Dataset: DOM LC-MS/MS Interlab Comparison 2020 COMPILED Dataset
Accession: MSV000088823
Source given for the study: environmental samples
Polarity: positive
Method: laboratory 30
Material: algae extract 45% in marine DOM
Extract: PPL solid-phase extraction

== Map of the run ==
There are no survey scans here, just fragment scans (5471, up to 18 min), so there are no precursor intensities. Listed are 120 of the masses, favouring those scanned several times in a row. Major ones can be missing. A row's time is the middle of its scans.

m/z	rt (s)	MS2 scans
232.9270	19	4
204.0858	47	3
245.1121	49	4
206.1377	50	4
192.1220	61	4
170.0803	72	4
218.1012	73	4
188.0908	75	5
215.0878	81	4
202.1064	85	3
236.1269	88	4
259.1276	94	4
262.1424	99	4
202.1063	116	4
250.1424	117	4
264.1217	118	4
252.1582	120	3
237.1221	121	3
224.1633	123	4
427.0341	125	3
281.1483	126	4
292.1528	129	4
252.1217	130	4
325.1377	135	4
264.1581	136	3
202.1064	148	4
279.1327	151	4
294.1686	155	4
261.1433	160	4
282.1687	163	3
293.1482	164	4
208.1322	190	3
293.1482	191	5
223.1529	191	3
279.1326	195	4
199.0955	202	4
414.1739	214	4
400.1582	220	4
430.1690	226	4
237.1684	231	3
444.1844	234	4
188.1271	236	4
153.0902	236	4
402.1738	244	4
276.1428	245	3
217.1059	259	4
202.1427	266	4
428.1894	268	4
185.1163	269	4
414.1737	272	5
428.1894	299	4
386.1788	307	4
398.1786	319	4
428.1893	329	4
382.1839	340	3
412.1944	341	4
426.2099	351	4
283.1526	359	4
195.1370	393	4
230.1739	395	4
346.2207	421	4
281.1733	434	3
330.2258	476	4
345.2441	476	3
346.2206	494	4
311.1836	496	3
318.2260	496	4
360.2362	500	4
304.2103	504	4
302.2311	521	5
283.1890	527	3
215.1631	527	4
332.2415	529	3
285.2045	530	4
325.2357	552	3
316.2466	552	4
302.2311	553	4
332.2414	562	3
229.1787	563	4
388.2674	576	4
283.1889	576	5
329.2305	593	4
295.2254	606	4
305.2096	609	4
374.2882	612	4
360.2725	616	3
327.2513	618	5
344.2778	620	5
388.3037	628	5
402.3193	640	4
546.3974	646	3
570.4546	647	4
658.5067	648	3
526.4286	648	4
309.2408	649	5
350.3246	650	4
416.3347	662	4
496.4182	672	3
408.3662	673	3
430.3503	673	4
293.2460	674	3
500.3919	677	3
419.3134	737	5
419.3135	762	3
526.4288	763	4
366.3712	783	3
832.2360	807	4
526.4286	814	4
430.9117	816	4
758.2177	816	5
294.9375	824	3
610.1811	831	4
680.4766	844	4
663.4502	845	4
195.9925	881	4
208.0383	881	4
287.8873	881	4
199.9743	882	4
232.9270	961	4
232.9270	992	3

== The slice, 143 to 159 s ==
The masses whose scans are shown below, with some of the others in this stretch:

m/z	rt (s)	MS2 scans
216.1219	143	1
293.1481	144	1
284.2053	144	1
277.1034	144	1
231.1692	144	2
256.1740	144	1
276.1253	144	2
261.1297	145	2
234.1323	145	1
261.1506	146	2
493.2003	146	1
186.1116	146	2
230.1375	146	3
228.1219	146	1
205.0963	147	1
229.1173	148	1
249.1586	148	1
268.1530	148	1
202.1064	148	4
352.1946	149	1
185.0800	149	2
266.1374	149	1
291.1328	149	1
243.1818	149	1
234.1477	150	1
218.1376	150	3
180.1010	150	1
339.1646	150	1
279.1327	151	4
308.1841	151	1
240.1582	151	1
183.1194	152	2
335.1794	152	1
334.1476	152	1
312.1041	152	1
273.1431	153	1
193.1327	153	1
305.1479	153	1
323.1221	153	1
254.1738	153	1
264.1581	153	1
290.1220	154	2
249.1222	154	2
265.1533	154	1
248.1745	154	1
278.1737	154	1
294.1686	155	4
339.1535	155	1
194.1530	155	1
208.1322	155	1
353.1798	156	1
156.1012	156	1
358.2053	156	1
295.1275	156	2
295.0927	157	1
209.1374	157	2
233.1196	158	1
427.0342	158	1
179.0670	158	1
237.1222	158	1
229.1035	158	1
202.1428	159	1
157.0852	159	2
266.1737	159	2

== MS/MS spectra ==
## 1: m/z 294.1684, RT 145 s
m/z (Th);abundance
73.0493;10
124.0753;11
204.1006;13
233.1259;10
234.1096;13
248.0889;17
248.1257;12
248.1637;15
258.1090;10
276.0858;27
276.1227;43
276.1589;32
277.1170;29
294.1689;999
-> Best ion formula, uncertain: C16H24NO4+.

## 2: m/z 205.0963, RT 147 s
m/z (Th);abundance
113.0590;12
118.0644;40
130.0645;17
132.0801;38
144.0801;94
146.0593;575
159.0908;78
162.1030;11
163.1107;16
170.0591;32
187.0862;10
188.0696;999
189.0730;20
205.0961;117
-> Level 2: Tryptophan | C11H12N2O2 | [M+H]+ | OC(=O)C(N)Cc1c[nH]c2ccccc12 Could also be O=C(O)CNCc1c[nH]c2ccccc12.
Annotated peaks: 118.0644 C8H8N+ (loss of C3H5NO2); 130.0645 C9H8N+ (loss of C2H5NO2); 132.0801 C9H10N+ (loss of C2H3NO2); 144.0801 C10H10N+ (loss of CH3NO2); 146.0593 C9H8NO+ (loss of C2H5NO); 159.0908 C10H11N2+ (loss of CH2O2); 170.0591 C11H8NO+ (loss of H2O + NH3); 188.0696 C11H10NO2+ (loss of NH3); 205.0961 precursor

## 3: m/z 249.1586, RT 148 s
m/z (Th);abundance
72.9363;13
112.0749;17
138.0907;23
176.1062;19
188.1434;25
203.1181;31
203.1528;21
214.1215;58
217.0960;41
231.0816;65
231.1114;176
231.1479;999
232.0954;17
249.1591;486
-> Ion C14H21N2O2+, likely [M+H]+ of C14H20N2O2; structure open.
Annotated peaks: 214.1215 C14H16NO+ (loss of H2O + NH3); 231.1479 C14H19N2O+ (loss of H2O); 249.1591 precursor

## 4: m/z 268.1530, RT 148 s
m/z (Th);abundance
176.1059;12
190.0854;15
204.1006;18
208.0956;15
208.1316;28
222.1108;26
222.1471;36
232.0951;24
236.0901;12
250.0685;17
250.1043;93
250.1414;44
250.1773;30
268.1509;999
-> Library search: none. Formula: undetermined. Neutral losses: H2O to 250.1414, CH2O2 to 222.1471, C2H6O to 222.1108, C2H4O2 to 208.1316.

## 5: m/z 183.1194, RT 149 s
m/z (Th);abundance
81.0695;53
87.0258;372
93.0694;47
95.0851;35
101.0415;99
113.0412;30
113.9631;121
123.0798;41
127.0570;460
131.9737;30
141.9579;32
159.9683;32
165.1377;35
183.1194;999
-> Best ion formula, uncertain: C11H19S+.
Annotated peaks: 81.0695 C6H9+ (loss of C5H10S); 87.0258 C4H7S+ (loss of C7H12); 93.0694 C7H9+ (loss of C4H10S); 95.0851 C7H11+ (loss of C4H8S); 101.0415 C5H9S+ (loss of C6H10); 113.0412 C6H9S+ (loss of C5H10); 127.0570 C7H11S+ (loss of C4H8); 183.1194 precursor

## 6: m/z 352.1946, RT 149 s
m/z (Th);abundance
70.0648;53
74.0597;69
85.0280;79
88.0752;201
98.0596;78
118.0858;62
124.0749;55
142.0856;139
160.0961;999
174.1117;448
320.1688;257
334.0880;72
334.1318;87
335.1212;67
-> Ion C15H30NO8+, likely [M+H]+ of C15H29NO8; structure open.
Annotated peaks: 70.0648 C4H8N+; 74.0597 C3H8NO+; 85.0280 C4H5O2+; 88.0752 C4H10NO+; 98.0596 C5H8NO+; 118.0858 C5H12NO2+; 124.0749 C7H10NO+; 142.0856 C7H12NO2+; 160.0961 C7H14NO3+ (loss of C8H16O5); 174.1117 C8H16NO3+ (loss of C7H14O5); 320.1688 C14H26NO7+ (loss of CH4O)

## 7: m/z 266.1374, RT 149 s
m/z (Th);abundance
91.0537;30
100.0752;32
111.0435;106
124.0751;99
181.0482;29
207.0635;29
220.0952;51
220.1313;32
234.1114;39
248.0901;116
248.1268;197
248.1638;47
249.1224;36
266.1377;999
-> Composition C14H20NO4+; not identified further.
Annotated peaks: 91.0537 C7H7+ (loss of C7H13NO4); 100.0752 C5H10NO+ (loss of C9H10O3); 111.0435 C6H7O2+ (loss of C8H13NO2); 124.0751 C7H10NO+ (loss of C7H10O3); 181.0482 C9H9O4+ (loss of C5H11N); 207.0635 C11H11O4+ (loss of C3H9N); 220.0952 C12H14NO3+ (loss of C2H6O); 220.1313 C13H18NO2+ (loss of CH2O2); 234.1114 C13H16NO3+ (loss of CH4O); 248.1268 C14H18NO3+ (loss of H2O); 266.1377 precursor

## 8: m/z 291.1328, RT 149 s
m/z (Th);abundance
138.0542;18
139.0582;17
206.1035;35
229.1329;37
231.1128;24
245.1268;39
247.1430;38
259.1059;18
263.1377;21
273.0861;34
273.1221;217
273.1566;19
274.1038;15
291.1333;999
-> Composition C15H19N2O4+; not identified further.
Annotated peaks: 138.0542 C7H8NO2+ (loss of C8H11NO2); 206.1035 C11H14N2O2+•; 229.1329 C14H17N2O+ (loss of CH2O3); 245.1268 C14H17N2O2+ (loss of CH2O2); 247.1430 C14H19N2O2+ (loss of CO2); 259.1059 C14H15N2O3+ (loss of CH4O); 263.1377 C14H19N2O3+ (loss of CO); 273.1221 C15H17N2O3+ (loss of H2O); 291.1333 precursor

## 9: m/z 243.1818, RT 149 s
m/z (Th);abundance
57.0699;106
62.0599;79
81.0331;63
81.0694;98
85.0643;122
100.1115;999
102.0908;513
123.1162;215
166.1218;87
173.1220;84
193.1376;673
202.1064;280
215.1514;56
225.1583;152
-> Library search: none. Formula: undetermined. Low-mass fragments fit 166.1218 C10H16NO+, 123.1162 C9H15+, 102.0908 C5H12NO+, 100.1115 C6H14N+, 81.0694 C6H9+, 62.0599 C2H8NO+, 57.0699 C4H9+.

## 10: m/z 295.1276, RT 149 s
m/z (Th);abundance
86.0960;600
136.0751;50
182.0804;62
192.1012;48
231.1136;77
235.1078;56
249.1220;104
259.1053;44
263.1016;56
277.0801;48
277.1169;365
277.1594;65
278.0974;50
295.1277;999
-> Composition C14H19N2O5+; not identified further.
Annotated peaks: 86.0960 C5H12N+; 136.0751 C8H10NO+ (loss of C6H9NO4); 182.0804 C9H12NO3+ (loss of C5H7NO2); 192.1012 C11H14NO2+ (loss of C3H5NO3); 249.1220 C13H17N2O3+ (loss of CH2O2); 263.1016 C13H15N2O4+ (loss of CH4O); 277.1169 C14H17N2O4+ (loss of H2O); 295.1277 precursor

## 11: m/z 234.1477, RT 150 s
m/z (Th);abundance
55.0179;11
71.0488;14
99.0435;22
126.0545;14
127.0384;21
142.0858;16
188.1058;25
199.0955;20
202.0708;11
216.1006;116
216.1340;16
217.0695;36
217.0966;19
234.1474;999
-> Best ion formula, uncertain: C14H20NO2+.

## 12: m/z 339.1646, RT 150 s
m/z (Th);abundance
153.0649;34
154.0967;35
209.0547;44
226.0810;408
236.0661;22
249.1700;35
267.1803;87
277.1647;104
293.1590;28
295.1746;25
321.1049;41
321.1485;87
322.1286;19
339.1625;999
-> Best ion formula, uncertain: C15H23N4O5+.
Annotated peaks: 153.0649 C7H9N2O2+ (loss of C8H14N2O3); 154.0967 C7H12N3O+ (loss of C8H11NO4); 209.0547 C9H9N2O4+ (loss of C6H14N2O); 226.0810 C9H12N3O4+ (loss of C6H11NO); 236.0661 C10H10N3O4+ (loss of C5H13NO); 249.1700 C13H21N4O+ (loss of C2H2O4); 267.1803 C13H23N4O2+ (loss of C2O3); 277.1647 C14H21N4O2+ (loss of CH2O3); 293.1590 C14H21N4O3+ (loss of CH2O2); 295.1746 C14H23N4O3+ (loss of CO2); 339.1625 precursor

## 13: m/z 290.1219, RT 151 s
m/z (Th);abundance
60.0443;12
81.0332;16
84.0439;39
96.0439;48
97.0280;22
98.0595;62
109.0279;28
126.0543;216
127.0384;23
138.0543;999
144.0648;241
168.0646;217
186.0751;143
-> Composition C12H20NO7+; not identified further.
Annotated peaks: 96.0439 C5H6NO+ (loss of C7H14O6); 98.0595 C5H8NO+ (loss of C7H12O6); 126.0543 C6H8NO2+ (loss of C6H12O5); 138.0543 C7H8NO2+ (loss of C5H12O5); 144.0648 C6H10NO3+ (loss of C6H10O4); 168.0646 C8H10NO3+ (loss of C4H10O4); 186.0751 C8H12NO4+ (loss of C4H8O3)

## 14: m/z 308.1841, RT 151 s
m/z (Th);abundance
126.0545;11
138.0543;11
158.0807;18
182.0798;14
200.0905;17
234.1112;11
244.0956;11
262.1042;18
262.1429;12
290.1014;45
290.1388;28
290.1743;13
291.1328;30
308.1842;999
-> Best ion formula, uncertain: C17H26NO4+. A better scan would help confirm this.
Annotated peaks: 126.0545 C6H8NO2+ (loss of C11H18O2); 138.0543 C7H8NO2+ (loss of C10H18O2); 158.0807 C7H12NO3+ (loss of C10H14O); 182.0798 C9H12NO3+ (loss of C8H14O); 200.0905 C9H14NO4+ (loss of C8H12); 234.1112 C13H16NO3+ (loss of C4H10O); 262.1429 C15H20NO3+ (loss of C2H6O); 290.1743 C17H24NO3+ (loss of H2O); 308.1842 precursor

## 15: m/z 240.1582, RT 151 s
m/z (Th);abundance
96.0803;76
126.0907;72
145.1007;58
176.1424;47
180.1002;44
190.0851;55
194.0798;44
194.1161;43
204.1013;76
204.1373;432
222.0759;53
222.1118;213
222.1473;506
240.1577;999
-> Ion C13H22NO3+, likely [M+H]+ of C13H21NO3; structure open.
Annotated peaks: 96.0803 C6H10N+ (loss of C7H12O3); 126.0907 C7H12NO+ (loss of C6H10O2); 145.1007 C11H13+; 176.1424 C12H18N+ (loss of CH2O2 + H2O); 180.1002 C10H14NO2+ (loss of C3H8O); 194.1161 C11H16NO2+ (loss of C2H6O); 204.1373 C13H18NO+ (loss of 2 H2O); 222.1473 C13H20NO2+ (loss of H2O); 240.1577 precursor

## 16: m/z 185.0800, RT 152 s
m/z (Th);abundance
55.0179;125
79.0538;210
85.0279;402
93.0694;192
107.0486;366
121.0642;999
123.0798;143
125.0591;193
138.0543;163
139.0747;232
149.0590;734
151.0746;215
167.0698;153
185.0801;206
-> Composition C9H13O4+; not identified further.
Annotated peaks: 55.0179 C3H3O+ (loss of C6H10O3); 79.0538 C6H7+ (loss of C3H6O4); 85.0279 C4H5O2+ (loss of C5H8O2); 93.0694 C7H9+ (loss of C2H4O4); 107.0486 C7H7O+ (loss of C2H6O3); 121.0642 C8H9O+ (loss of CH2O2 + H2O); 123.0798 C8H11O+ (loss of CH2O3); 125.0591 C7H9O2+ (loss of C2H4O2); 139.0747 C8H11O2+ (loss of CH2O2); 149.0590 C9H9O2+ (loss of 2 H2O); 167.0698 C9H11O3+ (loss of H2O); 185.0801 precursor

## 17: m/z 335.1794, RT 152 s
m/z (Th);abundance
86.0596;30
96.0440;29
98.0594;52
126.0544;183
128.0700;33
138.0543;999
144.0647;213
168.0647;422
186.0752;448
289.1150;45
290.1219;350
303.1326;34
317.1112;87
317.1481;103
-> Best ion formula, uncertain: C14H27N2O7+.
Annotated peaks: 98.0594 C5H8NO+; 126.0544 C6H8NO2+; 138.0543 C7H8NO2+; 144.0647 C6H10NO3+ (loss of C8H17NO4); 168.0647 C8H10NO3+; 186.0752 C8H12NO4+ (loss of C6H15NO3); 290.1219 C12H20NO7+ (loss of C2H7N)

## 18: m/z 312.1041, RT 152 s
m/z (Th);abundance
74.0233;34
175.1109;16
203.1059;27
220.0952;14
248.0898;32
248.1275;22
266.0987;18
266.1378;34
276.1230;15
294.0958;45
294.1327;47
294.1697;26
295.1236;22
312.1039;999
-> Best ion formula, uncertain: C12H19NNaO7+. Another ion of the same compound would help confirm this.

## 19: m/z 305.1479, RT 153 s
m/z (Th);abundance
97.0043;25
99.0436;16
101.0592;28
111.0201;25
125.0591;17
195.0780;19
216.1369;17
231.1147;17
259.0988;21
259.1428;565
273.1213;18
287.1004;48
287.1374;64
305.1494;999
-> Best ion formula, uncertain: C16H21N2O4+. Another ion of the same compound would help confirm this.
Annotated peaks: 101.0592 C5H9O2+; 259.1428 C15H19N2O2+ (loss of CH2O2); 287.1374 C16H19N2O3+ (loss of H2O); 305.1494 precursor

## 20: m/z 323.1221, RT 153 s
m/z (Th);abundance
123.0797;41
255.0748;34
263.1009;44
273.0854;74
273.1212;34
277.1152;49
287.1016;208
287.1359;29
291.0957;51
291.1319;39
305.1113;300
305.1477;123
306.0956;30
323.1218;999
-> Ion C15H19N2O6+, likely [M+H]+ of C15H18N2O6; structure open.
Annotated peaks: 123.0797 C8H11O+; 255.0748 C14H11N2O3+; 263.1009 C13H15N2O4+ (loss of C2H4O2); 273.0854 C14H13N2O4+; 287.1016 C15H15N2O4+ (loss of 2 H2O); 291.0957 C14H15N2O5+ (loss of CH4O); 305.1113 C15H17N2O5+ (loss of H2O); 306.0956 C15H16NO6+ (loss of NH3); 323.1218 precursor

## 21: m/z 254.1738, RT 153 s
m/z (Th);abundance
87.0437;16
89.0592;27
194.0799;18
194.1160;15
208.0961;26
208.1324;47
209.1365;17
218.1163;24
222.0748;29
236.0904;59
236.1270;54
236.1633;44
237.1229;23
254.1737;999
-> Ion C14H24NO3+, likely [M+H]+ of C14H23NO3; structure open. A better scan would help confirm this.
Annotated peaks: 87.0437 C4H7O2+ (loss of C10H17NO); 194.1160 C11H16NO2+ (loss of C3H8O); 208.1324 C12H18NO2+ (loss of C2H6O); 236.1633 C14H22NO2+ (loss of H2O); 254.1737 precursor

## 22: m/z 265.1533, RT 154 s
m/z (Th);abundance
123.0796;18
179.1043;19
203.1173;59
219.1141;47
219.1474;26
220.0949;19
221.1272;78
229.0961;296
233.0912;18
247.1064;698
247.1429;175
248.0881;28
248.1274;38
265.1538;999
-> Composition C14H21N2O3+; not identified further. A better scan would help confirm this.

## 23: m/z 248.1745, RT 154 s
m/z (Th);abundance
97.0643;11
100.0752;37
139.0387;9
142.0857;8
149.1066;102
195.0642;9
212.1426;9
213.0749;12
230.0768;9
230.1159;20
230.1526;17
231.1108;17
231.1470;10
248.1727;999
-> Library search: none. Formula candidates: C14H22N3O+, score 0.41. Neutral losses: NH3 to 231.1470. Low-mass fragments fit 149.1066 C9H13N2+, 100.0752 C5H10NO+, 97.0643 C6H9O+.

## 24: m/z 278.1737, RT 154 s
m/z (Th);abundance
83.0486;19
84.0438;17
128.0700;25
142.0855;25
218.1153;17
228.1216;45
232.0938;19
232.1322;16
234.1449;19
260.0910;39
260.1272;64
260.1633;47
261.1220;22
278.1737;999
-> Best ion formula, uncertain: C16H24NO3+.
Annotated peaks: 83.0486 C5H7O+ (loss of C11H17NO2); 84.0438 C4H6NO+ (loss of C12H18O2); 128.0700 C6H10NO2+ (loss of C10H14O); 142.0855 C7H12NO2+ (loss of C9H12O); 232.1322 C14H18NO2+ (loss of C2H6O); 260.1633 C16H22NO2+ (loss of H2O); 278.1737 precursor

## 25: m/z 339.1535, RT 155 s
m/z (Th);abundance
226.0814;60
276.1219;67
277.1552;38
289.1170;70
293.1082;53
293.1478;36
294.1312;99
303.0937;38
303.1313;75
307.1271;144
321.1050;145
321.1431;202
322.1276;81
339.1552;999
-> Composition C16H23N2O6+; not identified further.
Candidates for C16H22N2O6 [M+H]+, with the chance of each: Pyriferine b, C=C1CCC(OC)C(=O)C1=C(O)C1(C)NC(=O)CCC(N)C(=O)O1 (0.10); something else (0.90)
Annotated peaks: 226.0814 C11H14O5+•; 276.1219 C15H18NO4+ (loss of CH5NO2); 289.1170 C15H17N2O4+; 293.1478 C15H21N2O4+ (loss of CH2O2); 294.1312 C15H20NO5+ (loss of CH3NO); 307.1271 C15H19N2O5+ (loss of CH4O); 321.1431 C16H21N2O5+ (loss of H2O); 322.1276 C16H20NO6+ (loss of NH3); 339.1552 precursor

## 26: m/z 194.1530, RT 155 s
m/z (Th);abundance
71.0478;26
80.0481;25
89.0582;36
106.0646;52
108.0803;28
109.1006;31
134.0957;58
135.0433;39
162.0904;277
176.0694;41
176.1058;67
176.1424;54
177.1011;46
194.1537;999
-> Ion C12H20NO+, likely [M+H]+ of C12H19NO; structure open.

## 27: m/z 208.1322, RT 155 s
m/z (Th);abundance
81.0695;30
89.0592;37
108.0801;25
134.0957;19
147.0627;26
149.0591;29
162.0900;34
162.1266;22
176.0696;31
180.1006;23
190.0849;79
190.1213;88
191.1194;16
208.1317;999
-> Composition C12H18NO2+; not identified further.
Annotated peaks: 81.0695 C6H9+ (loss of C6H9NO2); 108.0801 C7H10N+ (loss of C5H8O2); 134.0957 C9H12N+ (loss of C3H6O2); 149.0591 C9H9O2+ (loss of C3H9N); 162.0900 C10H12NO+ (loss of C2H6O); 162.1266 C11H16N+ (loss of CH2O2); 180.1006 C10H14NO2+ (loss of C2H4); 190.1213 C12H16NO+ (loss of H2O); 208.1317 precursor

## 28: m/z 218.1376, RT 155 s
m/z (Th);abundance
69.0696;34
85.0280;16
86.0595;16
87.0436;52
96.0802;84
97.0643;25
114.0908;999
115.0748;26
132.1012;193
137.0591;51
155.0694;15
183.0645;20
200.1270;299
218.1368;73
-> Composition C10H20NO4+; not identified further.
Annotated peaks: 87.0436 C4H7O2+ (loss of C6H13NO2); 96.0802 C6H10N+ (loss of C4H10O4); 114.0908 C6H12NO+ (loss of C4H8O3); 132.1012 C6H14NO2+ (loss of C4H6O2); 137.0591 C8H9O2+; 200.1270 C10H18NO3+ (loss of H2O); 218.1368 precursor

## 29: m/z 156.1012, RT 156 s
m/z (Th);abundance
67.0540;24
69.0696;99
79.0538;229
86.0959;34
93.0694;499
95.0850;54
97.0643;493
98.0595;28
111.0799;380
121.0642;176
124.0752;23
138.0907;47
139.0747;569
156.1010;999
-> Composition C8H14NO2+; not identified further.
Annotated peaks: 67.0540 C5H7+ (loss of C3H7NO2); 69.0696 C5H9+ (loss of C3H5NO2); 79.0538 C6H7+ (loss of C2H7NO2); 86.0959 C5H12N+ (loss of C3H2O2); 93.0694 C7H9+ (loss of CH5NO2); 95.0850 C7H11+ (loss of CH3NO2); 97.0643 C6H9O+ (loss of C2H5NO); 98.0595 C5H8NO+ (loss of C3H6O); 111.0799 C7H11O+ (loss of CH3NO); 121.0642 C8H9O+ (loss of H2O + NH3); 124.0752 C7H10NO+ (loss of CH4O); 138.0907 C8H12NO+ (loss of H2O); 139.0747 C8H11O2+ (loss of NH3); 156.1010 precursor

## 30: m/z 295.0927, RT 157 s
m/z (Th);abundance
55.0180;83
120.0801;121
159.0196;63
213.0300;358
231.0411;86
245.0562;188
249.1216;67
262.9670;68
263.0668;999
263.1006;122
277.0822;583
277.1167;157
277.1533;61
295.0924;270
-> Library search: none. Formula candidates: C11H20O7P+, score 0.74; C16H16NaO4+, score 0.17. If right, neutral C11H19O7P, [M+H]+. Assuming C11H20O7P+: assigned product ions: 277.0822 C11H18O6P+, 263.0668 C10H16O6P+, 245.0562 C10H14O5P+, 231.0411 C9H12O5P+, 213.0300 C9H10O4P+, 159.0196 C6H8O3P+, 55.0180 C3H3O+. Neutral losses: H2O to 277.0822, CH4O to 263.0668.

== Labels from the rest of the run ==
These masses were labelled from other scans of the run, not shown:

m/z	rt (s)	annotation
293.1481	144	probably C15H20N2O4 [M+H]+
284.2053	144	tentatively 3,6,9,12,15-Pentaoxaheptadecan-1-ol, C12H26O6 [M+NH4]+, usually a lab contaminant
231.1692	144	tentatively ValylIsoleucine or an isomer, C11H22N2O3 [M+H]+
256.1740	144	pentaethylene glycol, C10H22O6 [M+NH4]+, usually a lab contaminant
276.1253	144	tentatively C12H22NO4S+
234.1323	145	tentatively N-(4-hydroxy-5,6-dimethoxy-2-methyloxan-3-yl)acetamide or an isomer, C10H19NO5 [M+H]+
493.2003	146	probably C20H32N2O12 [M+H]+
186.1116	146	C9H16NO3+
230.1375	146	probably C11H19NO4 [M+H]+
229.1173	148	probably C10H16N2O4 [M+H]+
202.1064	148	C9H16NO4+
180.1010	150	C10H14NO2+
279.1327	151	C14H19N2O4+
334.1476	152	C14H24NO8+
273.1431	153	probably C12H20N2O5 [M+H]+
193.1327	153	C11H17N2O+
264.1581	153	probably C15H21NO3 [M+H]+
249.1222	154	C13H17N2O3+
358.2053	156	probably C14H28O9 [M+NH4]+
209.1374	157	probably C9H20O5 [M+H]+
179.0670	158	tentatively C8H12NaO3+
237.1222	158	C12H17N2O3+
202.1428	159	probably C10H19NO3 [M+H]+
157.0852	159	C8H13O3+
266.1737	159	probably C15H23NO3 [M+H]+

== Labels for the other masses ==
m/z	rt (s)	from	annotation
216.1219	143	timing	probably [M+H-H2O]+ of the molecule that gives 234.1323 (C10H19NO5)
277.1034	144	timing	probably [M+K]+ of the molecule that gives 256.1740 (pentaethylene glycol), usually a lab contaminant
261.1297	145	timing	probably [M+Na]+ of the molecule that gives 256.1740 (pentaethylene glycol), usually a lab contaminant
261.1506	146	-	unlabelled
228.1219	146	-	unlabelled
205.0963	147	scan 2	putatively Tryptophan or an isomer, C11H12N2O2 [M+H]+
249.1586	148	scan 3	probably C14H20N2O2 [M+H]+
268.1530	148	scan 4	unlabelled
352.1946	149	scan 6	probably C15H29NO8 [M+H]+
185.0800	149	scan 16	C9H13O4+
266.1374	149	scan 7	C14H20NO4+
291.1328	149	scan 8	C15H19N2O4+
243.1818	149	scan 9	unlabelled
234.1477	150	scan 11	tentatively C14H20NO2+
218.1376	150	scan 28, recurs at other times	C10H20NO4+ (perhaps background, or a peak's tail)
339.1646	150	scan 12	tentatively C15H23N4O5+
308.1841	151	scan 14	tentatively C17H26NO4+
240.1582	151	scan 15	probably C13H21NO3 [M+H]+
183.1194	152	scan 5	tentatively C11H19S+
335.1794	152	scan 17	tentatively C14H27N2O7+
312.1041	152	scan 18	tentatively C12H19NNaO7+
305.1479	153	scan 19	tentatively C16H21N2O4+
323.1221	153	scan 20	probably C15H18N2O6 [M+H]+
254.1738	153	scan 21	probably C14H23NO3 [M+H]+
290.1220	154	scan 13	C12H20NO7+
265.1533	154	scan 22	probably C14H21N2O3+
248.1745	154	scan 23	unlabelled
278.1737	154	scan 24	tentatively C16H24NO3+
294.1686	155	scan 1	tentatively C16H24NO4+
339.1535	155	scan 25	C16H23N2O6+
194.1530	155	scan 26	probably C12H19NO [M+H]+
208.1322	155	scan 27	C12H18NO2+
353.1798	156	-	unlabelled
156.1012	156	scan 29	C8H14NO2+
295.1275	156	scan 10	C14H19N2O5+
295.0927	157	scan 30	unlabelled
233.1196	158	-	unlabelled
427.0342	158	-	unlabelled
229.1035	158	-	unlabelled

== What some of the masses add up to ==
- At 144 s, 3 masses probably come from one molecule, pentaethylene glycol (C10H22O6), usually a lab contaminant: 256.1740 [M+NH4]+, 261.1297 [M+Na]+ and 277.1034 [M+K]+.
- At 145 s, 2 masses probably come from one molecule, tentatively N-(4-hydroxy-5,6-dimethoxy-2-methyloxan-3-yl)acetamide or an isomer (C10H19NO5): 234.1323 [M+H]+ and 216.1219 [M+H-H2O]+.